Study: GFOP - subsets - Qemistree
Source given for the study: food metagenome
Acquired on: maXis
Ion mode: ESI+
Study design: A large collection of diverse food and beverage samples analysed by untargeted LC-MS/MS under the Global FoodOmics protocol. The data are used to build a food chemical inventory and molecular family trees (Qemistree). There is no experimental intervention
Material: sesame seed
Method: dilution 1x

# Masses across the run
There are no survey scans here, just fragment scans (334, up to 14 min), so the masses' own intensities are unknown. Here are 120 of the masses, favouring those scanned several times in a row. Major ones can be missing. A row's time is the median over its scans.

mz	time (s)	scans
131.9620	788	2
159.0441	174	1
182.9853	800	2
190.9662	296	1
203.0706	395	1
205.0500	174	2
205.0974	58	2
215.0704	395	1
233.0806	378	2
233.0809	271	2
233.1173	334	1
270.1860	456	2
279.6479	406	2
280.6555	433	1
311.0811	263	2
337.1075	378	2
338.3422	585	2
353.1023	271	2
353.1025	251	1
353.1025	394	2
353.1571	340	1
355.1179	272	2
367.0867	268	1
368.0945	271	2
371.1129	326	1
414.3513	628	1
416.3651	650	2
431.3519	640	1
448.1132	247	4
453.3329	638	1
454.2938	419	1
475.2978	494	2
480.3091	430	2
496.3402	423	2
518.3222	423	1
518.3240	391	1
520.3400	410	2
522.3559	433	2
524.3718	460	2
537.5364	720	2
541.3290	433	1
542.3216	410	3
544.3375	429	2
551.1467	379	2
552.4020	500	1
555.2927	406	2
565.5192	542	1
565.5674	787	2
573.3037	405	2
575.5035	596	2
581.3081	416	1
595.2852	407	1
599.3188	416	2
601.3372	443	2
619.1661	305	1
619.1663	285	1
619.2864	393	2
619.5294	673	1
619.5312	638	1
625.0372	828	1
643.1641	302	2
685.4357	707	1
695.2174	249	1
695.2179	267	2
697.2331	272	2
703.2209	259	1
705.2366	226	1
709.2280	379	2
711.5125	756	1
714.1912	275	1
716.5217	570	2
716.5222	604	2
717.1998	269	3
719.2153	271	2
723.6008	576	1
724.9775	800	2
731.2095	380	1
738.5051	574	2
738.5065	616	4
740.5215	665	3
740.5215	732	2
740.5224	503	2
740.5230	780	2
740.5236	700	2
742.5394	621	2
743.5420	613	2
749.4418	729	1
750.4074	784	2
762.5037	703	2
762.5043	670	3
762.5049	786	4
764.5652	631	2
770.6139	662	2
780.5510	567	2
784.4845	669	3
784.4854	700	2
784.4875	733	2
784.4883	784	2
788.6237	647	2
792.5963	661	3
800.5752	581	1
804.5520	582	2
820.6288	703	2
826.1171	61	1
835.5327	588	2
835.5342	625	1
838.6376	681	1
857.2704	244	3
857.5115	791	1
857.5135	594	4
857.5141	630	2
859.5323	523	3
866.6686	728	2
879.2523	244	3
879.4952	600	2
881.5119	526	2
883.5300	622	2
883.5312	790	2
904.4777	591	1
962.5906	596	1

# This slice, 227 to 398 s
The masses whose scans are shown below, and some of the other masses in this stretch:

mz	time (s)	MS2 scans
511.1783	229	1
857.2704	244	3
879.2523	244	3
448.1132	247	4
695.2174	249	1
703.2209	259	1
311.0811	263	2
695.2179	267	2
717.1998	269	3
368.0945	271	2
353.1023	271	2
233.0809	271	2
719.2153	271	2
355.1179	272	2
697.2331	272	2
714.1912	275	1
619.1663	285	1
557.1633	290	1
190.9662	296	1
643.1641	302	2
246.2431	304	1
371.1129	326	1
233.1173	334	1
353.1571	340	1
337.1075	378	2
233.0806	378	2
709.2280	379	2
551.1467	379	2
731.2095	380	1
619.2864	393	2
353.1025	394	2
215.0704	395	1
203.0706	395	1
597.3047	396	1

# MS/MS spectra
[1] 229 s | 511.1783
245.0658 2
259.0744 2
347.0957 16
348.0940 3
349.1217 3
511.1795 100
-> C22H32NaO12+; most likely C22H32O12 as [M+Na]+. No structure assigned. (p = 0.83).
Chance of each structure for C22H32O12 [M+Na]+: Eugenol gentiobioside, C=CCc1ccc(OC2OC(COC3OC(CO)C(O)C(O)C3O)C(O)C(O)C2O)c(OC)c1 0.11; CC=Cc1ccc(OC2OC(COC3OC(CO)C(O)C(O)C3O)C(O)C(O)C2O)c(OC)c1 (in silico) 0.06; CC(C)c1cccc(OC2OC(COC3OC(CO)C(O)C(O)C3O)C(O)C(O)C2O)c(=O)c1 0.04; CC(C)c1cccc(=O)c(OC2OC(COC3OC(CO)C(O)C(O)C3O)C(O)C(O)C2O)c1 0.03; none of these 0.76
Fragment ions: 511.1795 = C22H32NaO12+ (precursor); 347.0957 = C12H20NaO10+ loss of C10H12O2; 245.0658 = C10H13O7+

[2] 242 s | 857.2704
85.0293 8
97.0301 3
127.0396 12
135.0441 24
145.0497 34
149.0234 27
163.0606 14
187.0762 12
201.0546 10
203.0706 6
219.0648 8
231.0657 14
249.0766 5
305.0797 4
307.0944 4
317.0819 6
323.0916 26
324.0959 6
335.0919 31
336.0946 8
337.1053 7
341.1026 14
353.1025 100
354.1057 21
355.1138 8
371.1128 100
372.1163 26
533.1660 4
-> Tentatively O=C(c1ccc2c(c1)OCO2)C1COC(c2ccc3c(c2)OCO3)C1COC1OC(CO)C(OC2OC(CO)C(OC3OC(CO)C(O)C(O)C3O)C(O)C2O)C(O)C1O or a related isomer (C38H48O22, [M+H]+). (p = 0.52).
Fragment ions: 371.1128 = C20H19O7+; 355.1138 = C27H15O+; 353.1025 = C20H17O6+; 341.1026 = C19H17O6+; 335.0919 = C20H15O5+; 323.0916 = C19H15O5+; 317.0819 = C20H13O4+; 249.0766 = C13H13O5+; 231.0657 = C13H11O4+; 203.0706 = C12H11O3+; 201.0546 = C12H9O3+; 187.0762 = C12H11O2+; 163.0606 = C6H11O5+; 149.0234 = C8H5O3+; 145.0497 = C6H9O4+; 135.0441 = C8H7O2+; 127.0396 = C6H7O3+; 85.0293 = C4H5O2+

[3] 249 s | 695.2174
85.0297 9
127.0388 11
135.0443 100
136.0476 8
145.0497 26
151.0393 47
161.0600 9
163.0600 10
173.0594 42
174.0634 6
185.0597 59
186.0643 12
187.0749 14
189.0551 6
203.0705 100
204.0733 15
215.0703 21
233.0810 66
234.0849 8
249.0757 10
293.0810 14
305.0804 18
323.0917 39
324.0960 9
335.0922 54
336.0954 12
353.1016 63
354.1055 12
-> C32H39O17+; most likely C32H38O17 as [M+H]+. No structure assigned. (p = 0.98). Likely class: Lignan glycosides.
Chance of each structure for C32H38O17 [M+H]+: Neocuscutoside C, OCC1OC(OCC2OC(Oc3cc4c(cc3C3OCC5C(c6ccc7c(c6)OCO7)OCC35)OCO4)C(O)C(O)C2O)C(O)C(O)C1O 0.20; Sesaminol glucosyl-(1->2)-glucoside, OCC1OC(OC2C(Oc3cc4c(cc3C3OCC5C(c6ccc7c(c6)OCO7)OCC35)OCO4)OC(CO)C(O)C2O)C(O)C(O)C1O 0.16; OCC1OC(OC2C(CO)OC(Oc3cc4c(cc3C3OCC5C(c6ccc7c(c6)OCO7)OCC35)OCO4)C(O)C2O)C(O)C(O)C1O 0.07; OCC1OC(OC2C(O)C(CO)OC(Oc3cc4c(cc3C3OCC5C(c6ccc7c(c6)OCO7)OCC35)OCO4)C2O)C(O)C(O)C1O 0.04; none of these 0.53
Fragment ions: 353.1016 = C20H17O6+; 335.0922 = C20H15O5+; 323.0917 = C19H15O5+; 305.0804 = C19H13O4+; 293.0810 = C18H13O4+; 249.0757 = C13H13O5+; 233.0810 = C13H13O4+; 215.0703 = C13H11O3+; 203.0705 = C12H11O3+; 189.0551 = C11H9O3+; 185.0597 = C12H9O2+; 173.0594 = C11H9O2+; 163.0600 = C6H11O5+; 161.0600 = C10H9O2+; 151.0393 = C8H7O3+; 145.0497 = C6H9O4+; 135.0443 = C8H7O2+; 127.0388 = C6H7O3+

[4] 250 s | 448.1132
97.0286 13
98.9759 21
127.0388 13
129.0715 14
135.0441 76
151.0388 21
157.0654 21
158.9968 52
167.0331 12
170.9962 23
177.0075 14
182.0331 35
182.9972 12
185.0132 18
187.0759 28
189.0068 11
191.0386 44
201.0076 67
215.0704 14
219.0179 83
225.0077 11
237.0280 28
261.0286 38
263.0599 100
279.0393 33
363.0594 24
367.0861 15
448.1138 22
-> Likely calcium adduct ion: CaC16H26NO11+. (p = 0.52)

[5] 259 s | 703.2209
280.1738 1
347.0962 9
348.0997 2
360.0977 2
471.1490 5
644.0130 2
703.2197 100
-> C32H40NaO16+; most likely C32H40O16 as [M+Na]+. No structure assigned. (p = 0.77).
Chance of each structure for C32H40O16 [M+Na]+: COc1cc(C2OCC3C(c4ccc5c(c4)OCO5)OCC23)ccc1OC1OC(COC2OC(CO)C(O)C(O)C2O)C(O)C(O)C1O (in silico) 0.14; COc1cc(C2OCC3C(c4ccc5c(c4)OCO5)OCC23)ccc1OC1OC(CO)C(O)C(O)C1OC1OC(CO)C(O)C(O)C1O (in silico) 0.03; none of these 0.83
Fragment ions: 703.2197 = C32H40NaO16+ (precursor); 360.0977 = C20H17NaO5+•; 347.0962 = C12H20NaO10+

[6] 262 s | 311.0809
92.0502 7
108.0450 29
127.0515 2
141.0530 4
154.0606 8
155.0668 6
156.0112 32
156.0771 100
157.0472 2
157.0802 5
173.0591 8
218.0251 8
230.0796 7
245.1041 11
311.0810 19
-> Likely Sulfadimethoxine, COc1cc(NS(=O)(=O)c2ccc(N)cc2)nc(OC)n1 (C12H14N4O4S, [M+H]+). (p = 0.79). Likely class: Benzene and substituted derivatives.
Chance of each structure for C12H14N4O4S [M+H]+: Sulfadimethoxine, COc1cc(NS(=O)(=O)c2ccc(N)cc2)nc(OC)n1 0.79; sulphamoprine, COc1cc(OC)nc(NS(=O)(=O)c2ccc(N)cc2)n1 0.09; Sulfadoxine, COc1ncnc(NS(=O)(=O)c2ccc(N)cc2)c1OC 0.05; none of these 0.07
Fragment ions: 311.0810 = C12H15N4O4S+ (precursor); 245.1041 = C12H13N4O2+ loss of H2O2S; 156.0771 = C6H10N3O2+ loss of C6H5NO2S; 156.0112 = C6H6NO2S+ loss of C6H9N3O2; 154.0606 = C6H8N3O2+ loss of C6H7NO2S; 108.0450 = C6H6NO+; 92.0502 = C6H6N+

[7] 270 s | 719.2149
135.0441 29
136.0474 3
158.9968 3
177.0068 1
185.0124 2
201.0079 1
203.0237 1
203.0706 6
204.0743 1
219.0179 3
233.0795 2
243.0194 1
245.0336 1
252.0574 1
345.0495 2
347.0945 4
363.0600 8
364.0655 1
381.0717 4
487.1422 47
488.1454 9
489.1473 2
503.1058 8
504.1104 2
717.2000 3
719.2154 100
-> Tentatively Sesamolinol 4'-O-b-glucosyl (1->6)-O-b-glucoside, COc1cc(OC2OCC3C(c4ccc5c(c4)OCO5)OCC23)ccc1OC1OC(COC2OC(CO)C(O)C(O)C2O)C(O)C(O)C1O or a related isomer (C32H40O17, [M+Na]+). (p = 0.51).
Chance of each structure for C32H40O17 [M+Na]+: Sesamolinol 4'-O-b-glucosyl (1->6)-O-b-glucoside, COc1cc(OC2OCC3C(c4ccc5c(c4)OCO5)OCC23)ccc1OC1OC(COC2OC(CO)C(O)C(O)C2O)C(O)C(O)C1O 0.33; none of these 0.67
Fragment ions: 719.2154 = C32H40NaO17+ (precursor); 503.1058 = C20H23O15+; 487.1422 = C19H28NaO13+; 347.0945 = C12H20NaO10+; 233.0795 = C11H14NaO4+; 203.0706 = C12H11O3+; 135.0441 = C8H7O2+

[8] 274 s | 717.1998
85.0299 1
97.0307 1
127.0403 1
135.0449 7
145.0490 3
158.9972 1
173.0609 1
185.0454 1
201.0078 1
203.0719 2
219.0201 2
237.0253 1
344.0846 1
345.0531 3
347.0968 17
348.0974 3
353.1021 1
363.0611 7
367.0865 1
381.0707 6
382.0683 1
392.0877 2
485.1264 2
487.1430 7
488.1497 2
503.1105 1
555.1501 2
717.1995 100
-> Tentatively Sesaminol glucosyl-(1->2)-glucoside, OCC1OC(OC2C(Oc3cc4c(cc3C3OCC5C(c6ccc7c(c6)OCO7)OCC35)OCO4)OC(CO)C(O)C2O)C(O)C(O)C1O or a related isomer (C32H38O17, [M+Na]+). (p = 0.52). Likely class: Lignan glycosides.
Chance of each structure for C32H38O17 [M+Na]+: Sesaminol glucosyl-(1->2)-glucoside, OCC1OC(OC2C(Oc3cc4c(cc3C3OCC5C(c6ccc7c(c6)OCO7)OCC35)OCO4)OC(CO)C(O)C2O)C(O)C(O)C1O 0.20; Neocuscutoside C, OCC1OC(OCC2OC(Oc3cc4c(cc3C3OCC5C(c6ccc7c(c6)OCO7)OCC35)OCO4)C(O)C(O)C2O)C(O)C(O)C1O 0.05; OCC1OC(OC2C(CO)OC(Oc3cc4c(cc3C3OCC5C(c6ccc7c(c6)OCO7)OCC35)OCO4)C(O)C2O)C(O)C(O)C1O 0.04; OCC1OC(OC2C(O)C(CO)OC(Oc3cc4c(cc3C3OCC5C(c6ccc7c(c6)OCO7)OCC35)OCO4)C2O)C(O)C(O)C1O 0.04; none of these 0.67
Fragment ions: 717.1995 = C32H38NaO17+ (precursor); 555.1501 = C26H28NaO12+ loss of C6H10O5; 487.1430 = C19H28NaO13+; 485.1264 = C19H26NaO13+; 392.0877 = C20H17NaO7+•; 237.0253 = C7H9O9+; 185.0454 = C8H9O5+; 173.0609 = C11H9O2+; 135.0449 = C8H7O2+; 127.0403 = C6H7O3+

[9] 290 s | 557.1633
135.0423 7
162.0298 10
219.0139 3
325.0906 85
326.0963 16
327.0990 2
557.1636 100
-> Tentatively COc1cc(OC2OCC3C(c4ccc5c(c4)OCO5)OCC23)ccc1OC1OC(CO)C(O)C(O)C1O or a related isomer (C26H30O12, [M+Na]+). (p = 0.70).
Fragment ions: 557.1636 = C26H30NaO12+ (precursor); 325.0906 = C13H18NaO8+; 162.0298 = C7H7NaO3+•; 135.0423 = C6H8NaO2+

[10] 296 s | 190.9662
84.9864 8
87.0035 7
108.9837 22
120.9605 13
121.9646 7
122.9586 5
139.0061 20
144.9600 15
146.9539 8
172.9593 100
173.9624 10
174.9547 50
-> C7H5Cl2O2+; most likely C7H4Cl2O2 as [M+H]+. No structure assigned.

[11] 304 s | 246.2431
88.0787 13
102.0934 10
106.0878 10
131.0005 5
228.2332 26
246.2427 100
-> Ion formula C14H32NO2+; adduct and structure open. This scan alone may not settle the call.

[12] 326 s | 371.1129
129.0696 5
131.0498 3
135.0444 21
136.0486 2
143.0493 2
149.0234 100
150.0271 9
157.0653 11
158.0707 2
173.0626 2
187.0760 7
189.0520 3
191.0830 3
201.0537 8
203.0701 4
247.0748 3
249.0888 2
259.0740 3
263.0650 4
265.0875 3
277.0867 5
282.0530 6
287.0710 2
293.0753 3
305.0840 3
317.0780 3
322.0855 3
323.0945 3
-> C20H19O7+; most likely C20H18O7 as [M+H]+. No structure assigned. (p = 0.90). Likely class: Furanoid lignans.
Chance of each structure for C20H18O7 [M+H]+: Sesaminone, O=C(c1ccc2c(c1)OCO2)C1COC(c2ccc3c(c2)OCO3)C1CO 0.15; 4-Hydroxysesamin, OC1OC(c2ccc3c(c2)OCO3)C2COC(c3ccc4c(c3)OCO4)C12 0.09; paulownin, OC12COC(c3ccc4c(c3)OCO4)C1COC2c1ccc2c(c1)OCO2 0.07; OC1OCC2C(c3ccc4c(c3)OCO4)OC(c3ccc4c(c3)OCO4)C12 0.03; OC1(c2ccc3c(c2)OCO3)OCC2C(c3ccc4c(c3)OCO4)OCC21 (in silico) 0.03; none of these 0.63
Fragment ions: 277.0867 = C18H13O3+ loss of C2H6O4; 203.0701 = C12H11O3+ loss of C8H8O4; 187.0760 = C12H11O2+ loss of C8H8O5; 157.0653 = C11H9O+; 149.0234 = C8H5O3+; 135.0444 = C8H7O2+; 129.0696 = C10H9+

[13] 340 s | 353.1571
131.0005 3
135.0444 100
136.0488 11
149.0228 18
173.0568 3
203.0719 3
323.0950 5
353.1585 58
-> Unassigned.

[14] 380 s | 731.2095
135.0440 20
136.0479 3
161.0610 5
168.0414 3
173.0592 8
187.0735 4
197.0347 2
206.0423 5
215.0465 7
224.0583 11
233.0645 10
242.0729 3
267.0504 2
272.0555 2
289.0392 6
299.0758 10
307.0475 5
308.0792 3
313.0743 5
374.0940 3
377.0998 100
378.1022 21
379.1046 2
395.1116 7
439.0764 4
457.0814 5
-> Tentative composition C40H36NaO12+. (p = 0.88).
Fragment ions: 395.1116 = C20H20NaO7+; 377.0998 = C20H18NaO6+; 313.0743 = C8H18NaO11+; 233.0645 = C7H14NaO7+; 215.0465 = C14H8NaO+; 161.0610 = C10H9O2+; 135.0440 = C8H7O2+

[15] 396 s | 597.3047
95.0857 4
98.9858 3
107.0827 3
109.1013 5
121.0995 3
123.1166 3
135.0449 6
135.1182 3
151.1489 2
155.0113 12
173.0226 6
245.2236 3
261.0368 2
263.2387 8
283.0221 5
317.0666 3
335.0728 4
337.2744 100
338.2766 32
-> A weak lead: LPI 18:2, C27H49O12P, [M+H]+. (p = 0.66).
Fragment ions: 337.2744 = C21H37O3+; 283.0221 = C8H12O9P+; 263.2387 = C18H31O+; 155.0113 = C3H8O5P+; 135.0449 = C8H7O2+; 109.1013 = C8H13+

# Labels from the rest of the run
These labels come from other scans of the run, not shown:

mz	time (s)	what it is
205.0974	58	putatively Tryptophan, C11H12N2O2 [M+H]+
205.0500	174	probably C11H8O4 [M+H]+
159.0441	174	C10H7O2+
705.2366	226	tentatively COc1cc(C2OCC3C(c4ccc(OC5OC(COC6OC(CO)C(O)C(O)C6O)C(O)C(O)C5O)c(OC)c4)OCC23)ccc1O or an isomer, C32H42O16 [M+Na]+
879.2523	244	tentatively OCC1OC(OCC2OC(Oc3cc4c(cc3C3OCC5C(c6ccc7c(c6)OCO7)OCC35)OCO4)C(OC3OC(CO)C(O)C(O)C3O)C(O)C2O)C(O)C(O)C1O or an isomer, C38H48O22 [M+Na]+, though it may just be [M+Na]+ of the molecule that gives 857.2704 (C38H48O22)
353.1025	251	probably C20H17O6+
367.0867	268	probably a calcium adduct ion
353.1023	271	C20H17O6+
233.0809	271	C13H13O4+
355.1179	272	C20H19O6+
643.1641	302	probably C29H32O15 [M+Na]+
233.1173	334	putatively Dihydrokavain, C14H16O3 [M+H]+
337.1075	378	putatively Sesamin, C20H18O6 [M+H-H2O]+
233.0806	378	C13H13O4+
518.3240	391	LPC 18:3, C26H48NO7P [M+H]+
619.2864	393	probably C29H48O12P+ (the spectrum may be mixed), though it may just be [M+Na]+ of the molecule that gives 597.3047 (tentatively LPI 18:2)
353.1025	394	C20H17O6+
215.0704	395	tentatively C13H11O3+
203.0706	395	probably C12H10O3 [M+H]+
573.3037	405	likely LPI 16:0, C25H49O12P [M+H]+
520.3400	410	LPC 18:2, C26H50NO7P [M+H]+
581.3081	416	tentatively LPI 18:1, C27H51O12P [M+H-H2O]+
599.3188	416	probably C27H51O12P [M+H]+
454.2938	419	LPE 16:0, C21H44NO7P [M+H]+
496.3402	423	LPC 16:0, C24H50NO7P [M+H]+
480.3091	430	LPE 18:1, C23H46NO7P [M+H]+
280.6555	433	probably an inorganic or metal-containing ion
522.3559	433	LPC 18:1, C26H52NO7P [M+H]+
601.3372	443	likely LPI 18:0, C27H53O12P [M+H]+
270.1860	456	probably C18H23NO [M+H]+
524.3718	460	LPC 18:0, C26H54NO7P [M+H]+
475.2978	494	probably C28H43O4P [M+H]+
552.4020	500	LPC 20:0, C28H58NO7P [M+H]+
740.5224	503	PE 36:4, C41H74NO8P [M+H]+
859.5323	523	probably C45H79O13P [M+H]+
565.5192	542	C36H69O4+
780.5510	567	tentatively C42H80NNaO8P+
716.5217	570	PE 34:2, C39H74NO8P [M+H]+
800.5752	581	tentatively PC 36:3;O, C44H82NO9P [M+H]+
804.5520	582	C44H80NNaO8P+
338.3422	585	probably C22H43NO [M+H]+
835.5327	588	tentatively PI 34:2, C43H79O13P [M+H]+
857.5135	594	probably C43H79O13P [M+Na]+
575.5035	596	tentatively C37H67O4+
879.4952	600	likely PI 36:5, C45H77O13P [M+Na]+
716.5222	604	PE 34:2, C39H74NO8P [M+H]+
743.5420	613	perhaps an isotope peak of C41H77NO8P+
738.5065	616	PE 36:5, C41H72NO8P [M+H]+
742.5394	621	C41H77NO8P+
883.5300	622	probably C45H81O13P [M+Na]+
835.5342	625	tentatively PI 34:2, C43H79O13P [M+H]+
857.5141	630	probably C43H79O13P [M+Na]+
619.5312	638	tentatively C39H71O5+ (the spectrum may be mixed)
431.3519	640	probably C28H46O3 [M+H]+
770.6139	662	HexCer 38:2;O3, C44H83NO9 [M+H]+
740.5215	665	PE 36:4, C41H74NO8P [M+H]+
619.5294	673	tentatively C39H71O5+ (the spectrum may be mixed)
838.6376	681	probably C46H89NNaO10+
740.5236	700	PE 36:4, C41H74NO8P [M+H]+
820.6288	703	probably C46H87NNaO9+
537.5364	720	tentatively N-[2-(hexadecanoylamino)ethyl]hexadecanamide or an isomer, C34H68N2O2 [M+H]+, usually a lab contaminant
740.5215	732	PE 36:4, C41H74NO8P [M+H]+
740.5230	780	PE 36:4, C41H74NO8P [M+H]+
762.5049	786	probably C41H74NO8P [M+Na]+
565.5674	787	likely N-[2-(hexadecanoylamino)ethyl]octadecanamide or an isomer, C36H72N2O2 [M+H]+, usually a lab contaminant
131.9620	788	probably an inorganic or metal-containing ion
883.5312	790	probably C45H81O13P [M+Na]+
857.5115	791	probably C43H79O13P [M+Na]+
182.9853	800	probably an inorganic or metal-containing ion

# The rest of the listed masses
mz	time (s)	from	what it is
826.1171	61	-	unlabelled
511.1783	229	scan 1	probably C22H32O12 [M+Na]+
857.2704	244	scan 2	tentatively O=C(c1ccc2c(c1)OCO2)C1COC(c2ccc3c(c2)OCO3)C1COC1OC(CO)C(OC2OC(CO)C(OC3OC(CO)C(O)C(O)C3O)C(O)C2O)C(O)C1O or an isomer, C38H48O22 [M+H]+
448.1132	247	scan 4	probably a calcium adduct ion
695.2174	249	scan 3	probably C32H38O17 [M+H]+
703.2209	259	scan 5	probably C32H40O16 [M+Na]+
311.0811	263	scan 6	likely Sulfadimethoxine, C12H14N4O4S [M+H]+, often an added standard
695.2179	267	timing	probably [M+H]+ of the molecule that gives 717.1998 (tentatively Sesaminol glucosyl-(1->2)-glucoside or an isomer)
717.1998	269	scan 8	tentatively Sesaminol glucosyl-(1->2)-glucoside or an isomer, C32H38O17 [M+Na]+
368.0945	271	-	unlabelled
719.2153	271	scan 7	tentatively Sesamolinol 4'-O-b-glucosyl (1->6)-O-b-glucoside or an isomer, C32H40O17 [M+Na]+
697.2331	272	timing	probably [M+H]+ of the molecule that gives 719.2153 (C32H40O17)
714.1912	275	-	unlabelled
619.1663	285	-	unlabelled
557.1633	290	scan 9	tentatively COc1cc(OC2OCC3C(c4ccc5c(c4)OCO5)OCC23)ccc1OC1OC(CO)C(O)C(O)C1O or an isomer, C26H30O12 [M+Na]+
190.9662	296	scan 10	probably C7H4Cl2O2 [M+H]+
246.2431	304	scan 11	probably C14H32NO2+
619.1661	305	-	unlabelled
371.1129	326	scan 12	probably C20H18O7 [M+H]+
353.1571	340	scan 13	unlabelled
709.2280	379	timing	probably [2M+H]+ of the molecule that gives 337.1075 (putatively Sesamin)
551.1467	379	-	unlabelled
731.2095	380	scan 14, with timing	probably [2M+Na]+ of the molecule that gives 337.1075 (putatively Sesamin)
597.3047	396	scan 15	tentatively LPI 18:2, C27H49O12P [M+H]+
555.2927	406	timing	probably [M+H-H2O]+ of the molecule that gives 573.3037 (likely LPI 16:0)
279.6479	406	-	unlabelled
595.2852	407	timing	probably [M+Na]+ of the molecule that gives 573.3037 (likely LPI 16:0)
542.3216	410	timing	probably [M+Na]+ of the molecule that gives 520.3400 (LPC 18:2)
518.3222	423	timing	probably [M+Na]+ of the molecule that gives 496.3402 (LPC 16:0)
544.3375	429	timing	probably [M+Na]+ of the molecule that gives 522.3559 (LPC 18:1)
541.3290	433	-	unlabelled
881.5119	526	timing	probably [M+Na]+ of the molecule that gives 859.5323 (C45H79O13P)
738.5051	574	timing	probably [M+Na]+ of the molecule that gives 716.5217 (PE 34:2)
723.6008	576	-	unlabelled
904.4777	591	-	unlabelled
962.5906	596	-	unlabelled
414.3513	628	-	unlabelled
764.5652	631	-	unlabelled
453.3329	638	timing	probably [M+Na]+ of the molecule that gives 431.3519 (C28H46O3)
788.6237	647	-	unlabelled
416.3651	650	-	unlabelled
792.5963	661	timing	probably [M+Na]+ of the molecule that gives 770.6139 (HexCer 38:2;O3)
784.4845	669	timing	probably [M+2Na-H]+ of the molecule that gives 740.5215 (PE 36:4)
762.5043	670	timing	probably [M+Na]+ of the molecule that gives 740.5215 (PE 36:4)
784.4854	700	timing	probably [M+2Na-H]+ of the molecule that gives 740.5236 (PE 36:4)
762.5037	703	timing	probably [M+Na]+ of the molecule that gives 740.5236 (PE 36:4)
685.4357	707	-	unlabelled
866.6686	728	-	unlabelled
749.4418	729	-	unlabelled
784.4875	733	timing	probably [M+2Na-H]+ of the molecule that gives 740.5215 (PE 36:4)
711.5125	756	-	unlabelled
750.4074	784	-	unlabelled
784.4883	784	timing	probably [M+2Na-H]+ of the molecule that gives 740.5230 (PE 36:4)
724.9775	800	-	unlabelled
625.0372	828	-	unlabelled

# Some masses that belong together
- At 269 s, 2 masses probably come from one molecule, tentatively Sesaminol glucosyl-(1->2)-glucoside or an isomer (C32H38O17): 717.1998 [M+Na]+ and 695.2179 [M+H]+.
- At 271 s, 2 masses probably come from one molecule, tentatively Sesamolinol 4'-O-b-glucosyl (1->6)-O-b-glucoside or an isomer (C32H40O17): 719.2153 [M+Na]+ and 697.2331 [M+H]+.
- At 378 s, 3 masses probably come from one molecule, putatively Sesamin (C20H18O6): 337.1075 [M+H-H2O]+, 709.2280 [2M+H]+ and 731.2095 [2M+Na]+.
- At 405 s, 3 masses probably come from one molecule, likely LPI 16:0 (C25H49O12P): 573.3037 [M+H]+, 595.2852 [M+Na]+ and 555.2927 [M+H-H2O]+.
- At 410 s, 2 masses probably come from one molecule, LPC 18:2 (C26H50NO7P): 520.3400 [M+H]+ and 542.3216 [M+Na]+.
- At 423 s, 2 masses probably come from one molecule, LPC 16:0 (C24H50NO7P): 496.3402 [M+H]+ and 518.3222 [M+Na]+.
- At 433 s, 2 masses probably come from one molecule, LPC 18:1 (C26H52NO7P): 522.3559 [M+H]+ and 544.3375 [M+Na]+.
- At 523 s, 2 masses probably come from one molecule, C45H79O13P: 859.5323 [M+H]+ and 881.5119 [M+Na]+.
- At 570 s, 2 masses probably come from one molecule, PE 34:2 (C39H74NO8P): 716.5217 [M+H]+ and 738.5051 [M+Na]+.
- At 640 s, 2 masses probably come from one molecule, C28H46O3: 431.3519 [M+H]+ and 453.3329 [M+Na]+.
- At 662 s, 2 masses probably come from one molecule, HexCer 38:2;O3 (C44H83NO9): 770.6139 [M+H]+ and 792.5963 [M+Na]+.
- At 665 s, 3 masses probably come from one molecule, PE 36:4 (C41H74NO8P): 740.5215 [M+H]+, 762.5043 [M+Na]+ and 784.4845 [M+2Na-H]+.
- At 700 s, 3 masses probably come from one molecule, PE 36:4 (C41H74NO8P): 740.5236 [M+H]+, 762.5037 [M+Na]+ and 784.4854 [M+2Na-H]+.
- At 732 s, 2 masses probably come from one molecule, PE 36:4 (C41H74NO8P): 740.5215 [M+H]+ and 784.4875 [M+2Na-H]+.
- At 780 s, 2 masses probably come from one molecule, PE 36:4 (C41H74NO8P): 740.5230 [M+H]+ and 784.4883 [M+2Na-H]+.